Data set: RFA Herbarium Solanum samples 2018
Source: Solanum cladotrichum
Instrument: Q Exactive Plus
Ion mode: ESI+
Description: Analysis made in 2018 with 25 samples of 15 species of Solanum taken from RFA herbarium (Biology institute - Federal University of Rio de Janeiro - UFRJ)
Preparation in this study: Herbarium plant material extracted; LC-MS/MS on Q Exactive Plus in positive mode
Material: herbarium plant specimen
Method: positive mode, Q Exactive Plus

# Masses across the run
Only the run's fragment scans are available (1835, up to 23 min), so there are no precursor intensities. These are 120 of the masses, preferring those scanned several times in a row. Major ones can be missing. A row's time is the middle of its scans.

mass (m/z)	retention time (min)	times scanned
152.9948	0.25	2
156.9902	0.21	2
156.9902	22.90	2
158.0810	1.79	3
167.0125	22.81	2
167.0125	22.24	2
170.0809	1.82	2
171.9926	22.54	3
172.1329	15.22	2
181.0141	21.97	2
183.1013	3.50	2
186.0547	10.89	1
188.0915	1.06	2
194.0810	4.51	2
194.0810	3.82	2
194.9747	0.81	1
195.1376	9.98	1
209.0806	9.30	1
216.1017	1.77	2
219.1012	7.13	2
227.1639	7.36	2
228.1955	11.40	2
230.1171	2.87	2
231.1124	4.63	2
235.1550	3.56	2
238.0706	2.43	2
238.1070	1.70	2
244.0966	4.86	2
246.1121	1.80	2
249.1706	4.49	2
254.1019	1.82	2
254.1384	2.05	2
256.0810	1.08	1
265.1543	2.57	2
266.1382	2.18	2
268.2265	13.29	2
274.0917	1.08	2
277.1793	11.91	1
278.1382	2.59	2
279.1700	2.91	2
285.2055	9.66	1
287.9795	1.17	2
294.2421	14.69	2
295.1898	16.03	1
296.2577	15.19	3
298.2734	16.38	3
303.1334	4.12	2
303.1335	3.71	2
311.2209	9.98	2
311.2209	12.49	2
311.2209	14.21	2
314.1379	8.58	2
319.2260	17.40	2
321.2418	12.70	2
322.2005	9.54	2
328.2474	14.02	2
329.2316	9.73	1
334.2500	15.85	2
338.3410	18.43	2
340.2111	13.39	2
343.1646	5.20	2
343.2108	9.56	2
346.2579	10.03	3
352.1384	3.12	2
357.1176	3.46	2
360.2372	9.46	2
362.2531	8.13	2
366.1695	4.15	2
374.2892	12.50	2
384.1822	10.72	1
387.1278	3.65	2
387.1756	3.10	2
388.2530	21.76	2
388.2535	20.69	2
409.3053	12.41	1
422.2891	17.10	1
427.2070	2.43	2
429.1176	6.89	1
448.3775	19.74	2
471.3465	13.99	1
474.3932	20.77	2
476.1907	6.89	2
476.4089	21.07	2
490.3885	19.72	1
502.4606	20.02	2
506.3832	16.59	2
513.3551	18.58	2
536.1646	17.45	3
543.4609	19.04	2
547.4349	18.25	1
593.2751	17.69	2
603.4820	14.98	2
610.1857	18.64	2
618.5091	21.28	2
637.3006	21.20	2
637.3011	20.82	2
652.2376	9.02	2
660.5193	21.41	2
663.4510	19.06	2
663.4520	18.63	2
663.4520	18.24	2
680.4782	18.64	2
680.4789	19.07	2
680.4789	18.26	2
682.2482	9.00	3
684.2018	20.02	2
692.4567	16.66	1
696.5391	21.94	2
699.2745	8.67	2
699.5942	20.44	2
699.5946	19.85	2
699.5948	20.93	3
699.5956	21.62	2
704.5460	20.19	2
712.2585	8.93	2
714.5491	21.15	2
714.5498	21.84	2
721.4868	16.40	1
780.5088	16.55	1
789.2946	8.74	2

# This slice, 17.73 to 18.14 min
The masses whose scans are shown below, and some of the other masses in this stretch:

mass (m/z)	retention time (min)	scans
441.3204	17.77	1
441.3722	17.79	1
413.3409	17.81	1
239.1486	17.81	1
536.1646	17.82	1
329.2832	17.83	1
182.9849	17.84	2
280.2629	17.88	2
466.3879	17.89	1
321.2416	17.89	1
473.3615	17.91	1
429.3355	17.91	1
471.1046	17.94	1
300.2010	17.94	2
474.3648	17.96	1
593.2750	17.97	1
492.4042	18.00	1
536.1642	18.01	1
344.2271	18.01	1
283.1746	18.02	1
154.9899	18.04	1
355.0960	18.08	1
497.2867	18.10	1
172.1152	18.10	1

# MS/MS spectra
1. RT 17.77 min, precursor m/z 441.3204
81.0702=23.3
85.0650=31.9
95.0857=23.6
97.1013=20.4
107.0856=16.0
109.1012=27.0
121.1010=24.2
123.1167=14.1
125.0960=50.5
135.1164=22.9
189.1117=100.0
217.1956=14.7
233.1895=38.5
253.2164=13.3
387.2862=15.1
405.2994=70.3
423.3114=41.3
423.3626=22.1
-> The ion is C25H45O6+. Estimated probability 0.95.
Peak assignments: 405.2994 C25H41O4+; 253.2164 C16H29O2+; 233.1895 C16H25O+; 217.1956 C16H25+; 189.1117 C9H17O4+; 135.1164 C10H15+; 125.0960 C8H13O+; 123.1167 C9H15+; 121.1010 C9H13+; 109.1012 C8H13+; 107.0856 C8H11+; 97.1013 C7H13+; 95.0857 C7H11+; 85.0650 C5H9O+; 81.0702 C6H9+

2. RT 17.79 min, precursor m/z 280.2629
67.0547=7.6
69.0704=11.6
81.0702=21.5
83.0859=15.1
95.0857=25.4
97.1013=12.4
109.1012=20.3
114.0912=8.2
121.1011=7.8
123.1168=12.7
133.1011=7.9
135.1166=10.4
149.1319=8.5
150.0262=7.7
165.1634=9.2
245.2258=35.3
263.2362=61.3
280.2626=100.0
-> The ion is C18H34NO+. Estimated probability 1.00.
Peak assignments: 280.2626 precursor; 263.2362 C18H31O+; 245.2258 C18H29+; 165.1634 C12H21+; 149.1319 C11H17+; 135.1166 C10H15+; 133.1011 C10H13+; 123.1168 C9H15+; 121.1011 C9H13+; 114.0912 C6H12NO+; 109.1012 C8H13+; 97.1013 C7H13+; 95.0857 C7H11+; 83.0859 C6H11+; 81.0702 C6H9+; 69.0704 C5H9+; 67.0547 C5H7+

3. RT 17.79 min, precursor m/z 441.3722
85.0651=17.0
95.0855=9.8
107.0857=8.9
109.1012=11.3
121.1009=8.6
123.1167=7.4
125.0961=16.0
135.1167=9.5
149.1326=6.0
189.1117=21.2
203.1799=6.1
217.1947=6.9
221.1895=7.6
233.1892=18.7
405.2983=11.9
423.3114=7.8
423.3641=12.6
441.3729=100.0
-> The ion is C30H49O2+. Estimated probability 0.99.
Peak assignments: 441.3729 precursor; 233.1892 C16H25O+; 221.1895 C15H25O+; 217.1947 C16H25+; 203.1799 C15H23+; 149.1326 C11H17+; 135.1167 C10H15+; 125.0961 C8H13O+; 123.1167 C9H15+; 121.1009 C9H13+; 109.1012 C8H13+; 107.0857 C8H11+; 95.0855 C7H11+; 85.0651 C5H9O+

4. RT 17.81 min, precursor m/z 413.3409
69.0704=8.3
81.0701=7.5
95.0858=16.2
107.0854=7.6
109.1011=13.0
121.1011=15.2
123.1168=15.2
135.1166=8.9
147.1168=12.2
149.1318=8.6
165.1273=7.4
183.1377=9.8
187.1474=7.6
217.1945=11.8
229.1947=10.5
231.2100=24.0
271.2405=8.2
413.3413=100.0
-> The ion is C28H45O2+. Estimated probability 0.99.
Peak assignments: 413.3413 precursor; 231.2100 C17H27+; 229.1947 C17H25+; 217.1945 C16H25+; 187.1474 C14H19+; 183.1377 C11H19O2+; 165.1273 C11H17O+; 149.1318 C11H17+; 147.1168 C11H15+; 135.1166 C10H15+; 123.1168 C9H15+; 121.1011 C9H13+; 109.1011 C8H13+; 107.0854 C8H11+; 95.0858 C7H11+; 81.0701 C6H9+; 69.0704 C5H9+

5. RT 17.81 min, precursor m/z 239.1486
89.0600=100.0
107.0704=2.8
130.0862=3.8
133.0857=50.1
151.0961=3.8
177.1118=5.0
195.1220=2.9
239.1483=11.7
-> [M+H]+ of C10H22O6, probably pentaethylene glycol, OCCOCCOCCOCCOCCO. Estimated probability 0.90.
Ranked candidates for C10H22O6 [M+H]+: pentaethylene glycol, OCCOCCOCCOCCOCCO: 90%; other: 10%
Peak assignments: 239.1483 precursor; 177.1118 C8H17O4+; 133.0857 C6H13O3+; 89.0600 C4H9O2+

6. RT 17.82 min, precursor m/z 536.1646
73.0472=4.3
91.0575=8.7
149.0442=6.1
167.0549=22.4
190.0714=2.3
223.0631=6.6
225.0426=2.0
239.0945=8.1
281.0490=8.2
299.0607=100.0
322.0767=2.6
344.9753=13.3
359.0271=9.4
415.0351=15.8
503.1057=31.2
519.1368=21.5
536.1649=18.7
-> Reads as siloxane background ion. Estimated probability 0.95.

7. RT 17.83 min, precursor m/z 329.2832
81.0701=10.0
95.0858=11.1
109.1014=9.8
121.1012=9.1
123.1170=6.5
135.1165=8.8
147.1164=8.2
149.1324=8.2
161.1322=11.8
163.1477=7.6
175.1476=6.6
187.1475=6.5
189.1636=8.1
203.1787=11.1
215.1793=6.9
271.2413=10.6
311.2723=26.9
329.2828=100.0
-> Level 3: related to the [M+H-H2O]+ ion of 24(S)-hydroxycholesterol, CC(C)C(O)CCC(C)C1CCC2C3CC=C4CC(O)CCC4(C)C3CCC12C, with -C4H8 (-56.0626 Da). 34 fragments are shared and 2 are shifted. Ion formula C23H37O+. The link is tentative.
Peak assignments: 329.2828 precursor; 311.2723 C23H35+; 215.1793 C16H23+; 203.1787 C15H23+; 189.1636 C14H21+; 187.1475 C14H19+; 175.1476 C13H19+; 163.1477 C12H19+; 161.1322 C12H17+; 149.1324 C11H17+; 147.1164 C11H15+; 135.1165 C10H15+; 123.1170 C9H15+; 121.1012 C9H13+; 109.1014 C8H13+; 95.0858 C7H11+; 81.0701 C6H9+

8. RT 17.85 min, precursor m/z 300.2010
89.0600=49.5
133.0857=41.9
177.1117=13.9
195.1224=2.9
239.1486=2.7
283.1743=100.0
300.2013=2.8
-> Hexaethylene glycol, OCCOCCOCCOCCOCCOCCO; C12H26O7, [M+NH4]+. No standard was run. Estimated probability 0.94.
Ranked candidates for C12H26O7 [M+NH4]+: Hexaethylene glycol, OCCOCCOCCOCCOCCOCCO: 94%; other: 6%
Peak assignments: 300.2013 precursor; 283.1743 C12H27O7+; 133.0857 C6H13O3+; 89.0600 C4H9O2+

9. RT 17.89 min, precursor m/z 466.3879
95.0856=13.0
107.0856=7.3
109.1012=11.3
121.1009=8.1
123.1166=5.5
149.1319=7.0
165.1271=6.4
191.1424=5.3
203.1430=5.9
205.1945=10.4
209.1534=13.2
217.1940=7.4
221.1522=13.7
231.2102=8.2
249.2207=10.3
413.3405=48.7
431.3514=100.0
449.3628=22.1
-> The ion is C28H52NO4+. Estimated probability 0.99.
Peak assignments: 449.3628 C28H49O4+; 431.3514 C28H47O3+; 413.3405 C28H45O2+; 249.2207 C17H29O+; 231.2102 C17H27+; 217.1940 C16H25+; 209.1534 C13H21O2+; 205.1945 C15H25+; 203.1430 C14H19O+; 191.1424 C13H19O+; 165.1271 C11H17O+; 149.1319 C11H17+; 123.1166 C9H15+; 121.1009 C9H13+; 109.1012 C8H13+; 107.0856 C8H11+; 95.0856 C7H11+

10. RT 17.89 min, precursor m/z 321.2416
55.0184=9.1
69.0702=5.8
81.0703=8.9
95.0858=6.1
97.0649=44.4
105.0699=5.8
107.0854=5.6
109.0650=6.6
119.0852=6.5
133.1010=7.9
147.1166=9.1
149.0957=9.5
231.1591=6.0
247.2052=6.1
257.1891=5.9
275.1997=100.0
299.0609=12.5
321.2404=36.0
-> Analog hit: FA 18:2;O3 | [M+H-2H2O]+ | delta +28.0313 | +C2H4. (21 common, 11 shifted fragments) Ion formula C20H33O3+. The formula is firmer than the structure.
Peak assignments: 321.2404 precursor; 275.1997 C18H27O2+; 257.1891 C18H25O+; 247.2052 C17H27O+; 149.0957 C10H13O+; 147.1166 C11H15+; 133.1010 C10H13+; 119.0852 C9H11+; 109.0650 C7H9O+; 107.0854 C8H11+; 105.0699 C8H9+; 97.0649 C6H9O+; 95.0858 C7H11+; 81.0703 C6H9+; 69.0702 C5H9+; 55.0184 C3H3O+

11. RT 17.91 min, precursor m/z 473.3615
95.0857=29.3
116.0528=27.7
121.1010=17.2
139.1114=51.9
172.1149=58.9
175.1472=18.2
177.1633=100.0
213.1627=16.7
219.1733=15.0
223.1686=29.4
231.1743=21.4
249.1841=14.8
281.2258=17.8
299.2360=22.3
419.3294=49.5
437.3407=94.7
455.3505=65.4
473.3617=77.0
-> The ion is C30H49O4+. Estimated probability 0.99.
Peak assignments: 473.3617 precursor; 455.3505 C30H47O3+; 437.3407 C30H45O2+; 419.3294 C30H43O+; 299.2360 C21H31O+; 281.2258 C21H29+; 249.1841 C16H25O2+; 231.1743 C16H23O+; 223.1686 C14H23O2+; 219.1733 C15H23O+; 213.1627 C16H21+; 177.1633 C13H21+; 175.1472 C13H19+; 139.1114 C9H15O+; 121.1010 C9H13+; 95.0857 C7H11+

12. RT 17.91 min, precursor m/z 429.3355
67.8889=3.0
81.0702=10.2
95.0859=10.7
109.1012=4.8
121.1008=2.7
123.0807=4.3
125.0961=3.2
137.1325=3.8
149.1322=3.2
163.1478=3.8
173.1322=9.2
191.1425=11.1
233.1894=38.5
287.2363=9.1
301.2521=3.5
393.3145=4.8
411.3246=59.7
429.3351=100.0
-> The ion is C28H45O3+. Estimated probability 0.99.
Peak assignments: 429.3351 precursor; 411.3246 C28H43O2+; 393.3145 C28H41O+; 301.2521 C21H33O+; 287.2363 C20H31O+; 233.1894 C16H25O+; 191.1425 C13H19O+; 173.1322 C13H17+; 163.1478 C12H19+; 149.1322 C11H17+; 137.1325 C10H17+; 125.0961 C8H13O+; 123.0807 C8H11O+; 121.1008 C9H13+; 109.1012 C8H13+; 95.0859 C7H11+; 81.0702 C6H9+

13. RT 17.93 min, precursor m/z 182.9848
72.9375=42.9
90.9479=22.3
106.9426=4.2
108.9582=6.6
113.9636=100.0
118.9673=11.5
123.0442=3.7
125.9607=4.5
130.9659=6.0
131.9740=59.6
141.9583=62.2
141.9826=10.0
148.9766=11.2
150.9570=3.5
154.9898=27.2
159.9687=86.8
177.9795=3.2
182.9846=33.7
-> Reads as inorganic or metal-containing ion. Estimated probability 0.80.

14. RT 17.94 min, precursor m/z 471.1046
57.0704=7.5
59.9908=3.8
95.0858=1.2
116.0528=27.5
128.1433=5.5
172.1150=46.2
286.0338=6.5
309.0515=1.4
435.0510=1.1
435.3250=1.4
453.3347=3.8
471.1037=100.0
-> Probably not a sample metabolite as such: aluminium adduct ion, AlC17H25O12Na+. Estimated probability 0.61.

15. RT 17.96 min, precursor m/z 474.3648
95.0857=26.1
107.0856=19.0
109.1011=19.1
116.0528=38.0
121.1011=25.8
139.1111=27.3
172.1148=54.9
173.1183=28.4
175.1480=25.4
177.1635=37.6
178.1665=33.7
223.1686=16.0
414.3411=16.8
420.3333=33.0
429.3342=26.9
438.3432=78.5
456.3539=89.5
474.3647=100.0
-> The ion is C30H49O4+. What was isolated is the M+1 isotope of that ion.

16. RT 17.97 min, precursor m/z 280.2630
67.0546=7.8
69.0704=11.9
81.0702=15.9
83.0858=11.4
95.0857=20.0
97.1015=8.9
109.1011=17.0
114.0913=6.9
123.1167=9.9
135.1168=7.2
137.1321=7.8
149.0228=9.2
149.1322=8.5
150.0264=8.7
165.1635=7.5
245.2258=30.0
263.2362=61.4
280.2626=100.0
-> Ion C18H34NO+, likely [M+H]+ of C18H33NO; structure open. Estimated probability 0.85.
Peak assignments: 280.2626 precursor; 263.2362 C18H31O+; 245.2258 C18H29+; 165.1635 C12H21+; 149.1322 C11H17+; 137.1321 C10H17+; 135.1168 C10H15+; 123.1167 C9H15+; 114.0913 C6H12NO+; 109.1011 C8H13+; 97.1015 C7H13+; 95.0857 C7H11+; 83.0858 C6H11+; 81.0702 C6H9+; 69.0704 C5H9+; 67.0546 C5H7+

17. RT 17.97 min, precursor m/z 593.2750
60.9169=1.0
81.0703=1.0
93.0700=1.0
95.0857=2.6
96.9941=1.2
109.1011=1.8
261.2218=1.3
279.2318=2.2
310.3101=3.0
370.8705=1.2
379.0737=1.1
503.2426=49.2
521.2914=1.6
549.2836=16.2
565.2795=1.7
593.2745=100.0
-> Ion C35H37N4O5+, likely [M+H]+ of C35H36N4O5; structure open. Estimated probability 0.72. Class: Tetrapyrroles and derivatives.
Ranked candidates for C35H36N4O5 [M+H]+: C=CC1=C(C)c2cc3[nH]c(c4c5[nH]c(cc6nc(cc1n2)C(C)=C6CC)c(C)c5C(=O)OC4=O)C(CCC(=O)OCC)C3C: 50%; other: 50%
Peak assignments: 593.2745 precursor; 549.2836 C34H37N4O3+; 503.2426 C32H31N4O2+; 95.0857 C7H11+

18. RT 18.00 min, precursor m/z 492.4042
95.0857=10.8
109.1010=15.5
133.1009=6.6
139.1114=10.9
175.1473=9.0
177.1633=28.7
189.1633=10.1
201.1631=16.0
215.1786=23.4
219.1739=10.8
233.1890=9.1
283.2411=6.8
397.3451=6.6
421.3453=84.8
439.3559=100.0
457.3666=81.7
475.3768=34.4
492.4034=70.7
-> The ion is C30H54NO4+. Estimated probability 1.00.
Peak assignments: 492.4034 precursor; 475.3768 C30H51O4+; 457.3666 C30H49O3+; 439.3559 C30H47O2+; 421.3453 C30H45O+; 397.3451 C28H45O+; 233.1890 C16H25O+; 219.1739 C15H23O+; 215.1786 C16H23+; 201.1631 C15H21+; 189.1633 C14H21+; 177.1633 C13H21+; 175.1473 C13H19+; 139.1114 C9H15O+; 133.1009 C10H13+; 109.1010 C8H13+; 95.0857 C7H11+

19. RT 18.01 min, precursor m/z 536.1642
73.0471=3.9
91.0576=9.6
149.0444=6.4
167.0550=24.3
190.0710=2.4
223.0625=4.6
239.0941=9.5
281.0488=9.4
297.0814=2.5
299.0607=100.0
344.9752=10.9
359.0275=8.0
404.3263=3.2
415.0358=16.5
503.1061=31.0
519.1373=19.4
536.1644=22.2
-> Reads as siloxane background ion. Estimated probability 0.95.

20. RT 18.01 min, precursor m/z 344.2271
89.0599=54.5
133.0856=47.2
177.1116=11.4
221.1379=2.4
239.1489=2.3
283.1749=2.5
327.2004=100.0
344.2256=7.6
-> heptaethylene glycol, OCCOCCOCCOCCOCCOCCOCCO; C14H30O8, [M+NH4]+. No standard was run. Estimated probability 0.95.
Ranked candidates for C14H30O8 [M+NH4]+: heptaethylene glycol, OCCOCCOCCOCCOCCOCCOCCO: 95%; other: 5%
Peak assignments: 344.2256 precursor; 327.2004 C14H31O8+; 177.1116 C8H17O4+; 133.0856 C6H13O3+; 89.0599 C4H9O2+

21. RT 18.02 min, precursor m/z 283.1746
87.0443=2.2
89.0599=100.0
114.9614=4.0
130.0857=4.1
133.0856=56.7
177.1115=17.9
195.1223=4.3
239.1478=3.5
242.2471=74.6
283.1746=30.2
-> The ion is C12H27O7+. Estimated probability 1.00.
Peak assignments: 283.1746 precursor; 195.1223 C8H19O5+; 177.1115 C8H17O4+; 133.0856 C6H13O3+; 89.0599 C4H9O2+

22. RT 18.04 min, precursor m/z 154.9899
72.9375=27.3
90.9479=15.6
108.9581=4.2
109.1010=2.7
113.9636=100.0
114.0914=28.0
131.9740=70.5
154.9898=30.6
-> Reads as inorganic or metal-containing ion. Estimated probability 0.80.

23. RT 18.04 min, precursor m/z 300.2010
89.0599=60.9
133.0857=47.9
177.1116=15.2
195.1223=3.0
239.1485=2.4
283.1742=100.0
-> Hexaethylene glycol, OCCOCCOCCOCCOCCOCCO; C12H26O7, [M+NH4]+. No standard was run. Estimated probability 0.94.
Ranked candidates for C12H26O7 [M+NH4]+: Hexaethylene glycol, OCCOCCOCCOCCOCCOCCO: 94%; other: 6%
Peak assignments: 283.1742 C12H27O7+; 133.0857 C6H13O3+; 89.0599 C4H9O2+

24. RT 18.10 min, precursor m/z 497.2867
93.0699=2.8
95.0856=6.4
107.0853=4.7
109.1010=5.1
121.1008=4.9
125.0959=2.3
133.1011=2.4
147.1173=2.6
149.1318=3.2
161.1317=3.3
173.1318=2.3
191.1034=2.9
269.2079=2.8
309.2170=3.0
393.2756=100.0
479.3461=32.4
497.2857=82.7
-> Best ion formula, uncertain: C28H42NaO6+. Estimated probability 0.74.
Peak assignments: 497.2857 precursor; 393.2756 C25H38NaO2+; 121.1008 C9H13+; 109.1010 C8H13+; 107.0853 C8H11+; 95.0856 C7H11+

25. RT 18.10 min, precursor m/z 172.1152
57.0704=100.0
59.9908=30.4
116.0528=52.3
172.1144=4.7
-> Ion C9H18NS+, likely [M+H]+ of C9H17NS; structure open. Estimated probability 0.96.
Ranked candidates for C9H17NS [M+H]+: 1-isothiocyanato-2,4,4-trimethylpentane, CC(CN=C=S)CC(C)(C)C: 14%; CC(C)CCCCCN=C=S (in silico): 7%; 1-isothiocyanatooctane, CCCCCCCCN=C=S: 5%; other: 74%
Peak assignments: 172.1144 precursor; 116.0528 C5H10NS+; 59.9908 CH2NS+; 57.0704 C4H9+

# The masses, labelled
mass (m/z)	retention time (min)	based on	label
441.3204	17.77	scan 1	C25H45O6+
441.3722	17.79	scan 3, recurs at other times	C30H49O2+ (perhaps background, or a peak's tail)
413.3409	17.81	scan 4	C28H45O2+
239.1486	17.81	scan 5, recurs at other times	likely pentaethylene glycol, C10H22O6 [M+H]+, usually a lab contaminant (perhaps background, or a peak's tail)
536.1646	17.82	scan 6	probably a siloxane background ion
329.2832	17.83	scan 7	C23H37O+
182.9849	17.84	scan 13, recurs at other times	probably an inorganic or metal-containing ion (perhaps background, or a peak's tail)
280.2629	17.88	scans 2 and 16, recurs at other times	probably C18H33NO [M+H]+ (perhaps background, or a peak's tail)
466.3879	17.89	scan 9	C28H52NO4+
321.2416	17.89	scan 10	C20H33O3+
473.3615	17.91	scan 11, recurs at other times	C30H49O4+ (perhaps background, or a peak's tail)
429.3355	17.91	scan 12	C28H45O3+
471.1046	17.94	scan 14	probably an aluminium adduct ion
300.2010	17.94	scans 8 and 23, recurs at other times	Hexaethylene glycol, C12H26O7 [M+NH4]+, usually a lab contaminant (perhaps background, or a peak's tail)
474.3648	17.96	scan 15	perhaps an isotope peak of C30H49O4+
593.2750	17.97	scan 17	probably C35H36N4O5 [M+H]+
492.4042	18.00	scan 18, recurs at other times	C30H54NO4+ (perhaps background, or a peak's tail)
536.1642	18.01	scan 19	probably a siloxane background ion
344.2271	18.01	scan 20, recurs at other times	heptaethylene glycol, C14H30O8 [M+NH4]+, usually a lab contaminant (perhaps background, or a peak's tail)
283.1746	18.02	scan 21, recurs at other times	C12H27O7+ (perhaps background, or a peak's tail)
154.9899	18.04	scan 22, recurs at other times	probably an inorganic or metal-containing ion (perhaps background, or a peak's tail)
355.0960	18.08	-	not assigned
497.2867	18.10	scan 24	tentatively C28H42NaO6+
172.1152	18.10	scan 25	probably C9H17NS [M+H]+